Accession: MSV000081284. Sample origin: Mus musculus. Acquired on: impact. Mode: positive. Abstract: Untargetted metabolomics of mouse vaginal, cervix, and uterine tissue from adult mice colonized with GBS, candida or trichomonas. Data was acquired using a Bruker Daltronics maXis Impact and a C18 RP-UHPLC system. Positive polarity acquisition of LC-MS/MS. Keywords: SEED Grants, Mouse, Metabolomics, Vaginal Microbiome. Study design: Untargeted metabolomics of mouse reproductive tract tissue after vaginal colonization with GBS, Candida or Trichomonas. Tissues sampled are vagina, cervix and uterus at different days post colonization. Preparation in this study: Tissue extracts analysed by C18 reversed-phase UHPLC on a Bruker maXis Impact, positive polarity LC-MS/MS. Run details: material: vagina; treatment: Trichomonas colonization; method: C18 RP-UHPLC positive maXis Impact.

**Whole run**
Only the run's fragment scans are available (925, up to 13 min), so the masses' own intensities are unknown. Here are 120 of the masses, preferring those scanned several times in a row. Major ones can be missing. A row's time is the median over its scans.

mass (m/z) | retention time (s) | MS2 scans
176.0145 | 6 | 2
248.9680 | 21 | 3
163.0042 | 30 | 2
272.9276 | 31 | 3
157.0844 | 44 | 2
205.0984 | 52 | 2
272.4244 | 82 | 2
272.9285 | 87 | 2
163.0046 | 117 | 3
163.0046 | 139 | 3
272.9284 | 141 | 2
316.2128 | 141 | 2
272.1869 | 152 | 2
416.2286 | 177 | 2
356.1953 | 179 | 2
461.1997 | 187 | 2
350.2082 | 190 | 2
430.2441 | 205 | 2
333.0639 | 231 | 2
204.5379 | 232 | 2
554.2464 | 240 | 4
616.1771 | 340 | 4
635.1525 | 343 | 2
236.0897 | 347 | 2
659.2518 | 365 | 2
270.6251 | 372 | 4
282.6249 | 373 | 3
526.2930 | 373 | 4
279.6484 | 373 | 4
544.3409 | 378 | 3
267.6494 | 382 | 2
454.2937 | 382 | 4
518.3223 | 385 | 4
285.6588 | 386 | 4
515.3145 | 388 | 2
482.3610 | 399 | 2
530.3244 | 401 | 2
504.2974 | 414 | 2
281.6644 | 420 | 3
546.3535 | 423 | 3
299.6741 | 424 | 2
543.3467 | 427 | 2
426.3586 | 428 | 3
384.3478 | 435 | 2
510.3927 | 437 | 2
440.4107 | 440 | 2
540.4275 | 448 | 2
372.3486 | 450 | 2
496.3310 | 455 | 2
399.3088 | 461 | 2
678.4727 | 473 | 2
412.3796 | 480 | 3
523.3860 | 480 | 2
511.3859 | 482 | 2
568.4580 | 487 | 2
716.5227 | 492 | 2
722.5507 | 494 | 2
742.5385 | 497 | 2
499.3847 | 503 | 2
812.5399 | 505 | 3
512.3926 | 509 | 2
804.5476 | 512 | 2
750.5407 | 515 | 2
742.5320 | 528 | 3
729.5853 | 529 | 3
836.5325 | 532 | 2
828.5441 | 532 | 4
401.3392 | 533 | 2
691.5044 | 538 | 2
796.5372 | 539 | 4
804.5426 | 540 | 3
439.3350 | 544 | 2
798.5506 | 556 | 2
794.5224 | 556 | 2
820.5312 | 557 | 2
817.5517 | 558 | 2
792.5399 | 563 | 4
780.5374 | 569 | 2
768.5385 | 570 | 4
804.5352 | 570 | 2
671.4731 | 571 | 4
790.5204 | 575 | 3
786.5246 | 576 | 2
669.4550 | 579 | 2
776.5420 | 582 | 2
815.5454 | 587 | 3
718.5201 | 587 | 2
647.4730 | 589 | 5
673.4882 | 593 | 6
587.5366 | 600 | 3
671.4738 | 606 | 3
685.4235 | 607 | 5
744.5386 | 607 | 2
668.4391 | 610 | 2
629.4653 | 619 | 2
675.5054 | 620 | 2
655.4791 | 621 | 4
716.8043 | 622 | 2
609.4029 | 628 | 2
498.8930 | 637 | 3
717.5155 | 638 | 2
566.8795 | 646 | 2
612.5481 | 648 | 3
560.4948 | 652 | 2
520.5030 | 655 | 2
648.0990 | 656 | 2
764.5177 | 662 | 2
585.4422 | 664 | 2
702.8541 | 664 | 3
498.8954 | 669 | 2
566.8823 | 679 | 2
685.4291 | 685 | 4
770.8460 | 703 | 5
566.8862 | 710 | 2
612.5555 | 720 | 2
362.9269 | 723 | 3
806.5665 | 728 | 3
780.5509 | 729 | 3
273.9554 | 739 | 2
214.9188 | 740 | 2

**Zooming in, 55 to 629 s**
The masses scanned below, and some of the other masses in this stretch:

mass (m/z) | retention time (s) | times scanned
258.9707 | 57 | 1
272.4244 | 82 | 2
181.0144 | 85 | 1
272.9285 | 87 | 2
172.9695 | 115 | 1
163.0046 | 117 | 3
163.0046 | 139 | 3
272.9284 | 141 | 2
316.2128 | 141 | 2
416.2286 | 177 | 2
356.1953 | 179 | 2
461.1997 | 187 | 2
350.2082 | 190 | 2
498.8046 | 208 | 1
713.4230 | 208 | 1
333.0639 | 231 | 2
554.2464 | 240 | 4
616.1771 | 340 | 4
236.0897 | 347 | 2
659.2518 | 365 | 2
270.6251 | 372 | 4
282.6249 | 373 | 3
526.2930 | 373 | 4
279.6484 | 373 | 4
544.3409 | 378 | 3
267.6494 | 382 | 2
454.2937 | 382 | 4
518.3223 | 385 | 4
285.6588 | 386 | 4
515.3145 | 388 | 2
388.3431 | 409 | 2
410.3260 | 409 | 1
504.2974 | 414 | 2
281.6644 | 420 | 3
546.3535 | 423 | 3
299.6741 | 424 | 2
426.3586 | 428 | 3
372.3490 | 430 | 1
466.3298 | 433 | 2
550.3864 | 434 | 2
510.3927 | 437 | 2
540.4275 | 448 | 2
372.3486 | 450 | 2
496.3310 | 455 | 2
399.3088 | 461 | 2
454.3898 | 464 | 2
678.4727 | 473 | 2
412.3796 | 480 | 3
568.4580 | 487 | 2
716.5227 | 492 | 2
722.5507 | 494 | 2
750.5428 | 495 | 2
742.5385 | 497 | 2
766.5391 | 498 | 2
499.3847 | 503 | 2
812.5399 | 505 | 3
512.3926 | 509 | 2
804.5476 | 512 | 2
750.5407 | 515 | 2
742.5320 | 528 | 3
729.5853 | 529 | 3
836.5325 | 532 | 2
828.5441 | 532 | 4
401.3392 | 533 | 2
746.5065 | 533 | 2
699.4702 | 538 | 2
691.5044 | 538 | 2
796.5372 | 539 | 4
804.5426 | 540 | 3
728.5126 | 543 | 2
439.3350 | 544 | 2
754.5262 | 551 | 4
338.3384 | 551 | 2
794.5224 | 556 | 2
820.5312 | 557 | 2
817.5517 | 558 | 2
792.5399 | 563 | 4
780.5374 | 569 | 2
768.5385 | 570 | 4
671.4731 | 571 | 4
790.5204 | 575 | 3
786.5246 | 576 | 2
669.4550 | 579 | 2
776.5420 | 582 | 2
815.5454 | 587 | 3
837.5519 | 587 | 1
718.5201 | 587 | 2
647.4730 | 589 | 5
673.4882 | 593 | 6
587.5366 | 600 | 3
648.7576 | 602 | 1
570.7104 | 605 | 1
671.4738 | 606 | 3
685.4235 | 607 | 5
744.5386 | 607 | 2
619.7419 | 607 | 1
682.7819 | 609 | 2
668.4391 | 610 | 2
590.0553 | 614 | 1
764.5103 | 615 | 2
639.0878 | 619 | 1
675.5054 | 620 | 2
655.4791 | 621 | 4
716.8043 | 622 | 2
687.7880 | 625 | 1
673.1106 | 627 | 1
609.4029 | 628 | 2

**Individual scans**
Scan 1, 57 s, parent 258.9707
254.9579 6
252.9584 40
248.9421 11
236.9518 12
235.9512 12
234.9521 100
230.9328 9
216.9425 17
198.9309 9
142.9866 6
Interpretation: Likely inorganic or metal-containing ion.

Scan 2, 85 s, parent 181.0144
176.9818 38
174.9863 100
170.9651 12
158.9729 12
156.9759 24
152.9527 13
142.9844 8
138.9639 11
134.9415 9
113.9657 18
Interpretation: Likely inorganic or metal-containing ion.

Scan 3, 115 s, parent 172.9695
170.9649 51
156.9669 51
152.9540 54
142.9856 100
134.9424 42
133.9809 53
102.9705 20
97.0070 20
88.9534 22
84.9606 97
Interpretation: Likely inorganic or metal-containing ion.

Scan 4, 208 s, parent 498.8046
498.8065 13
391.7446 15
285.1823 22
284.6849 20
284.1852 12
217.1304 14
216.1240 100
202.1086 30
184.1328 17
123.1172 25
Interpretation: Not annotated.

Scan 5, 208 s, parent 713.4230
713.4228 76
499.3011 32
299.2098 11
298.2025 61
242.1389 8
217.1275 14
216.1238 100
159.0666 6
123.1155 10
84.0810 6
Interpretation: Tentative composition C36H61N2O12+.
Peaks: 84.0810 C5H10N+; 159.0666 C7H11O4+; 216.1238 C10H18NO4+; 242.1389 C12H20NO4+; 298.2025 C16H28NO4+; 713.4228 precursor

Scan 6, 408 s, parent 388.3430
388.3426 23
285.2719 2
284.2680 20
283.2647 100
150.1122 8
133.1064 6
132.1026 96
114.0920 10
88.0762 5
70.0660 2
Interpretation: [M+H]+ of C22H45NO4; probably 2-[bis(2-hydroxyethyl)amino]ethyl hexadecanoate, CCCCCCCCCCCCCCCC(=O)OCCN(CCO)CCO or a near isomer. Likely class: Fatty Acyls.
Peaks: 88.0762 C4H10NO+; 114.0920 C6H12NO+; 132.1026 C6H14NO2+; 283.2647 C18H35O2+; 388.3426 precursor

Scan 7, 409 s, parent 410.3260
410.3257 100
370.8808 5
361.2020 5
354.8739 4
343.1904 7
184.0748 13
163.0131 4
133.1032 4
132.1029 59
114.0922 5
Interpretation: Elutes with scan 6, and the two masses fit one molecule, C22H45NO4, as [M+H]+ there and [M+Na]+ here. The ion is then C22H45NNaO4+.
Candidates for C22H45NO4 [M+Na]+, with the chance of each: 0.29 2-[bis(2-hydroxyethyl)amino]ethyl hexadecanoate, CCCCCCCCCCCCCCCC(=O)OCCN(CCO)CCO; 0.71 other
Peaks: 114.0922 C6H12NO+; 132.1029 C6H14NO2+; 410.3257 precursor

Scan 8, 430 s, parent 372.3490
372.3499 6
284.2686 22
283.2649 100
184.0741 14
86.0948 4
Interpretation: The ion is C22H46NO3+.
Peaks: 283.2649 C18H35O2+; 372.3499 precursor

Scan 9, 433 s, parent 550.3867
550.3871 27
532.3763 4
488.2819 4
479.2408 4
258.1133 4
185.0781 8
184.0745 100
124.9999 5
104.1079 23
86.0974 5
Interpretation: Level 3: LPC 20:1 | C28H56NO7P | [M+H]+.
Peaks: 86.0974 C5H12N+; 104.1079 C5H14NO+; 124.9999 C2H6O4P+; 184.0745 C5H15NO4P+; 550.3871 precursor

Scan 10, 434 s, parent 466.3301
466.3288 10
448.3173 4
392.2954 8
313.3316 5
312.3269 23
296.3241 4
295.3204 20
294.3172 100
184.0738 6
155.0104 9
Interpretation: Ion C23H49NO6P+, likely [M+H]+ of C23H48NO6P; structure open. Likely class: Glycerophospholipids.
Candidates for C23H48NO6P [M+H]+, with the chance of each: 0.09 CCCCCCCCC=CCCCCCCCCNCCOP(=O)(O)OCC(O)CO (in silico); 0.91 other
Peaks: 155.0104 C3H8O5P+; 184.0738 C5H15NO4P+; 294.3172 C20H40N+; 312.3269 C20H42NO+; 392.2954 C20H43NO4P+; 466.3288 precursor

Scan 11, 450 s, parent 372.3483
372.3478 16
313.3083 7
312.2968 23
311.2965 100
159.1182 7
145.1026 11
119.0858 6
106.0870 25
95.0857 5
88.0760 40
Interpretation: [M+H]+ of C22H45NO3; a weak lead is N,N-bis(2-hydroxyethyl)octadecanamide, CCCCCCCCCCCCCCCCCC(=O)N(CCO)CCO or something close to it.
Candidates for C22H45NO3 [M+H]+, with the chance of each: 0.35 N,N-bis(2-hydroxyethyl)octadecanamide, CCCCCCCCCCCCCCCCCC(=O)N(CCO)CCO; 0.04 2-(2-hydroxyethylamino)ethyl octadecanoate, CCCCCCCCCCCCCCCCCC(=O)OCCNCCO; 0.61 other
Peaks: 88.0760 C4H10NO+; 95.0857 C7H11+; 106.0870 C4H12NO2+; 119.0858 C9H11+; 145.1026 C11H13+; 159.1182 C12H15+; 311.2965 C20H39O2+; 372.3478 precursor

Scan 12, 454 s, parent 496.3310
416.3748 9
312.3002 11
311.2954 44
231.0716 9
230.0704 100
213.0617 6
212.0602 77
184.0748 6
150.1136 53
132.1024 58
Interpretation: Ion C24H50NO7S+, likely [M+H]+ of C24H49NO7S; structure open.
Candidates for C24H49NO7S [M+H]+, with the chance of each: 0.21 CCCCCCCCCCCCCCCCCC(=O)OCCN(CCO)CCOS(=O)(=O)O (in silico); 0.79 other
Peaks: 132.1024 C6H14NO2+; 150.1136 C6H16NO3+; 212.0602 C6H14NO5S+; 230.0704 C6H16NO6S+; 311.2954 C20H39O2+; 416.3748 C24H50NO4+

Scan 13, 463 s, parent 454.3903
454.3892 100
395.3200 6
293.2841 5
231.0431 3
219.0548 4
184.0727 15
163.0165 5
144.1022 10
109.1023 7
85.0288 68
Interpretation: CAR 20:1, C27H51NO4, [M+H]+; acylcarnitine by its class-specific fragments.
Peaks: 85.0288 C4H5O2+; 109.1023 C8H13+; 144.1022 C7H14NO2+; 454.3892 precursor

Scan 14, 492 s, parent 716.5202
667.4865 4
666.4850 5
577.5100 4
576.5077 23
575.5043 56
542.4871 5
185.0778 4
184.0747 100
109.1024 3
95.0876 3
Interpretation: The ion is C39H75NO8P+. Likely class: Glycerophospholipids.
Peaks: 184.0747 C5H15NO4P+; 575.5043 C37H67O4+

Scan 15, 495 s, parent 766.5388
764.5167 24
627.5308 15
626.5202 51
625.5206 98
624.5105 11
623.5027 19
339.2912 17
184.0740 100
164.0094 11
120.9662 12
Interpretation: The ion is C43H77NO8P+. Likely class: Glycerophospholipids.
Peaks: 184.0740 C5H15NO4P+; 339.2912 C21H39O3+; 623.5027 C34H72O7P+

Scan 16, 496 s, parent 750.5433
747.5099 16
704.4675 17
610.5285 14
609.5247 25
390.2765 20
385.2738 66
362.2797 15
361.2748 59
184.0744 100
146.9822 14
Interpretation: The ion is C43H77NO7P+.
Peaks: 184.0744 C5H15NO4P+; 361.2748 C23H37O3+; 385.2738 C18H42O6P+

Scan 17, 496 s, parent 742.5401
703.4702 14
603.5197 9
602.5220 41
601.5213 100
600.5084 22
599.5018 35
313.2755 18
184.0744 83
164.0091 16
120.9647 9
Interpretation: The ion is C41H77NO8P+. Likely class: Glycerophospholipids.
Peaks: 184.0744 C5H15NO4P+; 313.2755 C19H37O3+; 601.5213 C39H69O4+

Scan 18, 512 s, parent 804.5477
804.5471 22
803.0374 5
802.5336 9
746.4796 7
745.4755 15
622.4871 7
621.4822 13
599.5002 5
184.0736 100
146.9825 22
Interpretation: The ion is C44H80NNaO8P+. Likely class: Glycerophospholipids.
Peaks: 146.9825 C2H5NaO4P+; 804.5471 precursor

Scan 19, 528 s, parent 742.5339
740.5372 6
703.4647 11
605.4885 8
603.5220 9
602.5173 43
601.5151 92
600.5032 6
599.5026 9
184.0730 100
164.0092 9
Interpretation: Tentative composition C39H78NNaO8P+. The call may need more than this one scan.
Peaks: 164.0092 C2H8NNaO4P+

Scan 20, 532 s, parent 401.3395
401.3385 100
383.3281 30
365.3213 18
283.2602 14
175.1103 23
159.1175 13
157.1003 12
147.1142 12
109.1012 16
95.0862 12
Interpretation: Unknown.

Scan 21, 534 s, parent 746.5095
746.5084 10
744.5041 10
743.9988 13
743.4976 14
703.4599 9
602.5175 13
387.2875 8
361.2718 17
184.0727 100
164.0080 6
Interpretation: Tentative composition C41H74NNaO7P+.

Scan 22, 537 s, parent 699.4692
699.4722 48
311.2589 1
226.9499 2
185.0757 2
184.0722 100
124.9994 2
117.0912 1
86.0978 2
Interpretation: Tentative composition C37H68N2O8P+. This scan alone may not settle the call.

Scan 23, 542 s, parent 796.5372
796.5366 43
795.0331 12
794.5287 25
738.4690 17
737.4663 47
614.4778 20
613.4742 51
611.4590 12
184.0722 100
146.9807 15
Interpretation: Precursor loses C3H9N to 737.4663.

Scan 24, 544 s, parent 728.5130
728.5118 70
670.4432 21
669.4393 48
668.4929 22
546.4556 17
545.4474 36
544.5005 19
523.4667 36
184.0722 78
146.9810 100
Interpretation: Precursor loses C2H4O2 to 668.4929.

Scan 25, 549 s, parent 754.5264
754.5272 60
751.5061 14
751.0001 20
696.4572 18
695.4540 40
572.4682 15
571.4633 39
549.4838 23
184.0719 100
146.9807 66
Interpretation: Precursor loses C3H9N to 695.4540.

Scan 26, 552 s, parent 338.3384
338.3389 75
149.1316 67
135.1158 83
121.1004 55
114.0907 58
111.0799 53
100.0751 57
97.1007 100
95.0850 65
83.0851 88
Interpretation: Not annotated.

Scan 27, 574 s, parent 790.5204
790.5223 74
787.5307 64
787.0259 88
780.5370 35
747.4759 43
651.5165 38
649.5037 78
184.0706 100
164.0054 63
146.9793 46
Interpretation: Precursor loses C2H8NO4P to 649.5037.

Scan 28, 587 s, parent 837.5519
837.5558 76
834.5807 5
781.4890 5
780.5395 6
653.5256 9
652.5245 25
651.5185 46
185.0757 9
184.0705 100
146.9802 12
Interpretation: Tentative composition C46H79NO10P+. What was isolated is the M+1 isotope of that ion.

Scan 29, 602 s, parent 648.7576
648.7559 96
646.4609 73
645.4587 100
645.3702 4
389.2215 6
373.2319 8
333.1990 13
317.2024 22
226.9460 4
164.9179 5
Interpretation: Likely inorganic or metal-containing ion. This scan alone may not settle the call.

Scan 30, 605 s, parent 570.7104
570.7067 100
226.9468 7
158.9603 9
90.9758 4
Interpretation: Likely inorganic or metal-containing ion.

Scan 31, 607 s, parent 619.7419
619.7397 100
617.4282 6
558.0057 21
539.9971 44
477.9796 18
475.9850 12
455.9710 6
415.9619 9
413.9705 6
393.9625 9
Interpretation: Likely inorganic or metal-containing ion.

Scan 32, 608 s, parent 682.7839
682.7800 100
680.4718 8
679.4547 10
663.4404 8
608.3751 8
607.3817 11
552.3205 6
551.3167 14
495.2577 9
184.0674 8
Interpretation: Likely inorganic or metal-containing ion. This scan alone may not settle the call.

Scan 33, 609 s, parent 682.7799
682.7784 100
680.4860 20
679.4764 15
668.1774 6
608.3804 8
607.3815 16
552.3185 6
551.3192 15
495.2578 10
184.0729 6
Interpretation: Likely inorganic or metal-containing ion. This scan alone may not settle the call.

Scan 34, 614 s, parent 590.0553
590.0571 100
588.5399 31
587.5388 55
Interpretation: Likely inorganic or metal-containing ion. This scan alone may not settle the call.

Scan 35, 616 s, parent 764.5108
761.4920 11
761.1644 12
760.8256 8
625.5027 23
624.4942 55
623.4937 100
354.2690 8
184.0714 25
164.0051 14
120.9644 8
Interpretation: Precursor loses C2H8NO4P to 623.4937.

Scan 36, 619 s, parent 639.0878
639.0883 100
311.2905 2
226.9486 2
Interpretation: Likely inorganic or metal-containing ion. This scan alone may not settle the call.

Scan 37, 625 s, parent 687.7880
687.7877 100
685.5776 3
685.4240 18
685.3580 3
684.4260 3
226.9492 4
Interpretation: Likely inorganic or metal-containing ion. This scan alone may not settle the call.

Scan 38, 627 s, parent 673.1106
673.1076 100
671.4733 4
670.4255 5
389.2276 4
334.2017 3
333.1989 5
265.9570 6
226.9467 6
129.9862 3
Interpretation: Likely inorganic or metal-containing ion. This scan alone may not settle the call.

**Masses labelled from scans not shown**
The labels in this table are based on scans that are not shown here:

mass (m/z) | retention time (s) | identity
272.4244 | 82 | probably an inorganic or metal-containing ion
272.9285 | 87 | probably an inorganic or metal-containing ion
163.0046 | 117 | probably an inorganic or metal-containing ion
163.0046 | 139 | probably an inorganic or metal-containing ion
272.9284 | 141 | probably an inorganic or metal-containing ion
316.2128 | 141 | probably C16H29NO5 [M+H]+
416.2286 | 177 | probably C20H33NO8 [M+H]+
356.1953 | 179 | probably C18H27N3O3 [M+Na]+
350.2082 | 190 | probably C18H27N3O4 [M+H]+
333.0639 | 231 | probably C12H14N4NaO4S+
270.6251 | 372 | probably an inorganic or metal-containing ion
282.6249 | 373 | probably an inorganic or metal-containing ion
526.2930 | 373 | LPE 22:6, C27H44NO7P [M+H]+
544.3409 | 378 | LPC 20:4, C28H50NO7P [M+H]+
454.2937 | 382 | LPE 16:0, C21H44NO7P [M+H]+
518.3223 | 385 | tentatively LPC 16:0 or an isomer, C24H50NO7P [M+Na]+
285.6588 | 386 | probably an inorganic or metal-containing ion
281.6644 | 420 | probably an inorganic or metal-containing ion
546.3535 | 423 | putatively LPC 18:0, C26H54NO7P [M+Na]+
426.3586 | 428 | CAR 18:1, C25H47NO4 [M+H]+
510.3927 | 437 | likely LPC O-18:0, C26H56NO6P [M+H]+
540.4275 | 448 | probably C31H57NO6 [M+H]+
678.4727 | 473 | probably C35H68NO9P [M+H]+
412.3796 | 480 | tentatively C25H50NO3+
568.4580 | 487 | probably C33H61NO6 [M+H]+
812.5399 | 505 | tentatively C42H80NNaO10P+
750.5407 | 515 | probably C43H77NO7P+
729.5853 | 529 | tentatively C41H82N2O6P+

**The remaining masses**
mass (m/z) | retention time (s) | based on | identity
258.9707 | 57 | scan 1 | probably an inorganic or metal-containing ion
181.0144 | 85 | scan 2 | probably an inorganic or metal-containing ion
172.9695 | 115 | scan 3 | probably an inorganic or metal-containing ion
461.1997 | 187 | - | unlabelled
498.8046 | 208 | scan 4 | unlabelled
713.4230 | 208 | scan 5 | tentatively C36H61N2O12+
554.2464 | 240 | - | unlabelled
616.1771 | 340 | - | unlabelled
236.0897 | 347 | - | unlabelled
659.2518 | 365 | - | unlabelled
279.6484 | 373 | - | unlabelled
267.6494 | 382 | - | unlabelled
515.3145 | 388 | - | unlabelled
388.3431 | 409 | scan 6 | likely 2-[bis(2-hydroxyethyl)amino]ethyl hexadecanoate or an isomer, C22H45NO4 [M+H]+, usually a lab contaminant
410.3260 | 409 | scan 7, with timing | probably [M+Na]+ of the molecule that gives 388.3431 (C22H45NO4), usually a lab contaminant
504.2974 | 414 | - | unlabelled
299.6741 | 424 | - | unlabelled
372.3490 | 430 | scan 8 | C22H46NO3+
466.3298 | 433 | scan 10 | probably C23H48NO6P [M+H]+
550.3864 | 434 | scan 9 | LPC 20:1, C28H56NO7P [M+H]+
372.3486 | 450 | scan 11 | tentatively N,N-bis(2-hydroxyethyl)octadecanamide or an isomer, C22H45NO3 [M+H]+, usually a lab contaminant
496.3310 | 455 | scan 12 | probably C24H49NO7S [M+H]+
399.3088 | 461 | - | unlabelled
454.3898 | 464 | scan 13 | CAR 20:1, C27H51NO4 [M+H]+
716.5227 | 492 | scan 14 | C39H75NO8P+
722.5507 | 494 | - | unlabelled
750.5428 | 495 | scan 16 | C43H77NO7P+
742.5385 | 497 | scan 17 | C41H77NO8P+
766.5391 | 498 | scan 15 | C43H77NO8P+
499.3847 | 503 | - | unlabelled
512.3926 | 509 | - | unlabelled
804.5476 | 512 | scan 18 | C44H80NNaO8P+
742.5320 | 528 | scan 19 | tentatively C39H78NNaO8P+
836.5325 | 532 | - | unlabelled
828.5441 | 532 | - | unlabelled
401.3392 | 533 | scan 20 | unlabelled
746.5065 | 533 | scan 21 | tentatively C41H74NNaO7P+
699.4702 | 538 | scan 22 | tentatively C37H68N2O8P+
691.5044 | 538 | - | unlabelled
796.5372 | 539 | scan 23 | unlabelled
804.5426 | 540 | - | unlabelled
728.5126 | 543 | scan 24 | unlabelled
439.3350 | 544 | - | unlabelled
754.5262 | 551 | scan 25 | unlabelled
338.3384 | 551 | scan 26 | unlabelled
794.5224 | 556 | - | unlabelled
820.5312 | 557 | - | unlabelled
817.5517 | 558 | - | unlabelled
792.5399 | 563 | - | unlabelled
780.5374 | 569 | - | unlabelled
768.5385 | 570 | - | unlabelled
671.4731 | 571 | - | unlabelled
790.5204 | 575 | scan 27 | unlabelled
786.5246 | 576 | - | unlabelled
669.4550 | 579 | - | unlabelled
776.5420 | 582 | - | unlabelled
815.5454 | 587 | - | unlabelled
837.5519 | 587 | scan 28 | perhaps an isotope peak of C46H79NO10P+
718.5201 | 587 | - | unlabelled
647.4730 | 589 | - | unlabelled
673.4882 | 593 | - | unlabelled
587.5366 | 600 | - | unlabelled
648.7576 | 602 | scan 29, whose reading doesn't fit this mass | unlabelled
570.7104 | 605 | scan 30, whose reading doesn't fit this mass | unlabelled
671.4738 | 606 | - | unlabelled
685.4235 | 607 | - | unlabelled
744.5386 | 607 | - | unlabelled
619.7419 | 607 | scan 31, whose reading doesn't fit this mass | unlabelled
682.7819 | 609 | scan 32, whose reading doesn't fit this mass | unlabelled
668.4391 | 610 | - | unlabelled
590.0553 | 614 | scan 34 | probably an inorganic or metal-containing ion
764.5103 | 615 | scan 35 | unlabelled
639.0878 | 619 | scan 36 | probably an inorganic or metal-containing ion
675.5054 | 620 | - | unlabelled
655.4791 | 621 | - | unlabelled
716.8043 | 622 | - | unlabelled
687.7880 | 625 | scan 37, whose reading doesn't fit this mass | likely an ethoxylated polymer, in a series 44.026 Da apart in neutral mass
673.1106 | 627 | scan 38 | probably an inorganic or metal-containing ion, in a PEG-type series, so probably a contaminant
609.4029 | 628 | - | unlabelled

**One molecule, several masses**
- At 409 s, 2 masses probably come from one molecule, likely 2-[bis(2-hydroxyethyl)amino]ethyl hexadecanoate or an isomer (C22H45NO4), usually a lab contaminant: 388.3431 [M+H]+ and 410.3260 [M+Na]+.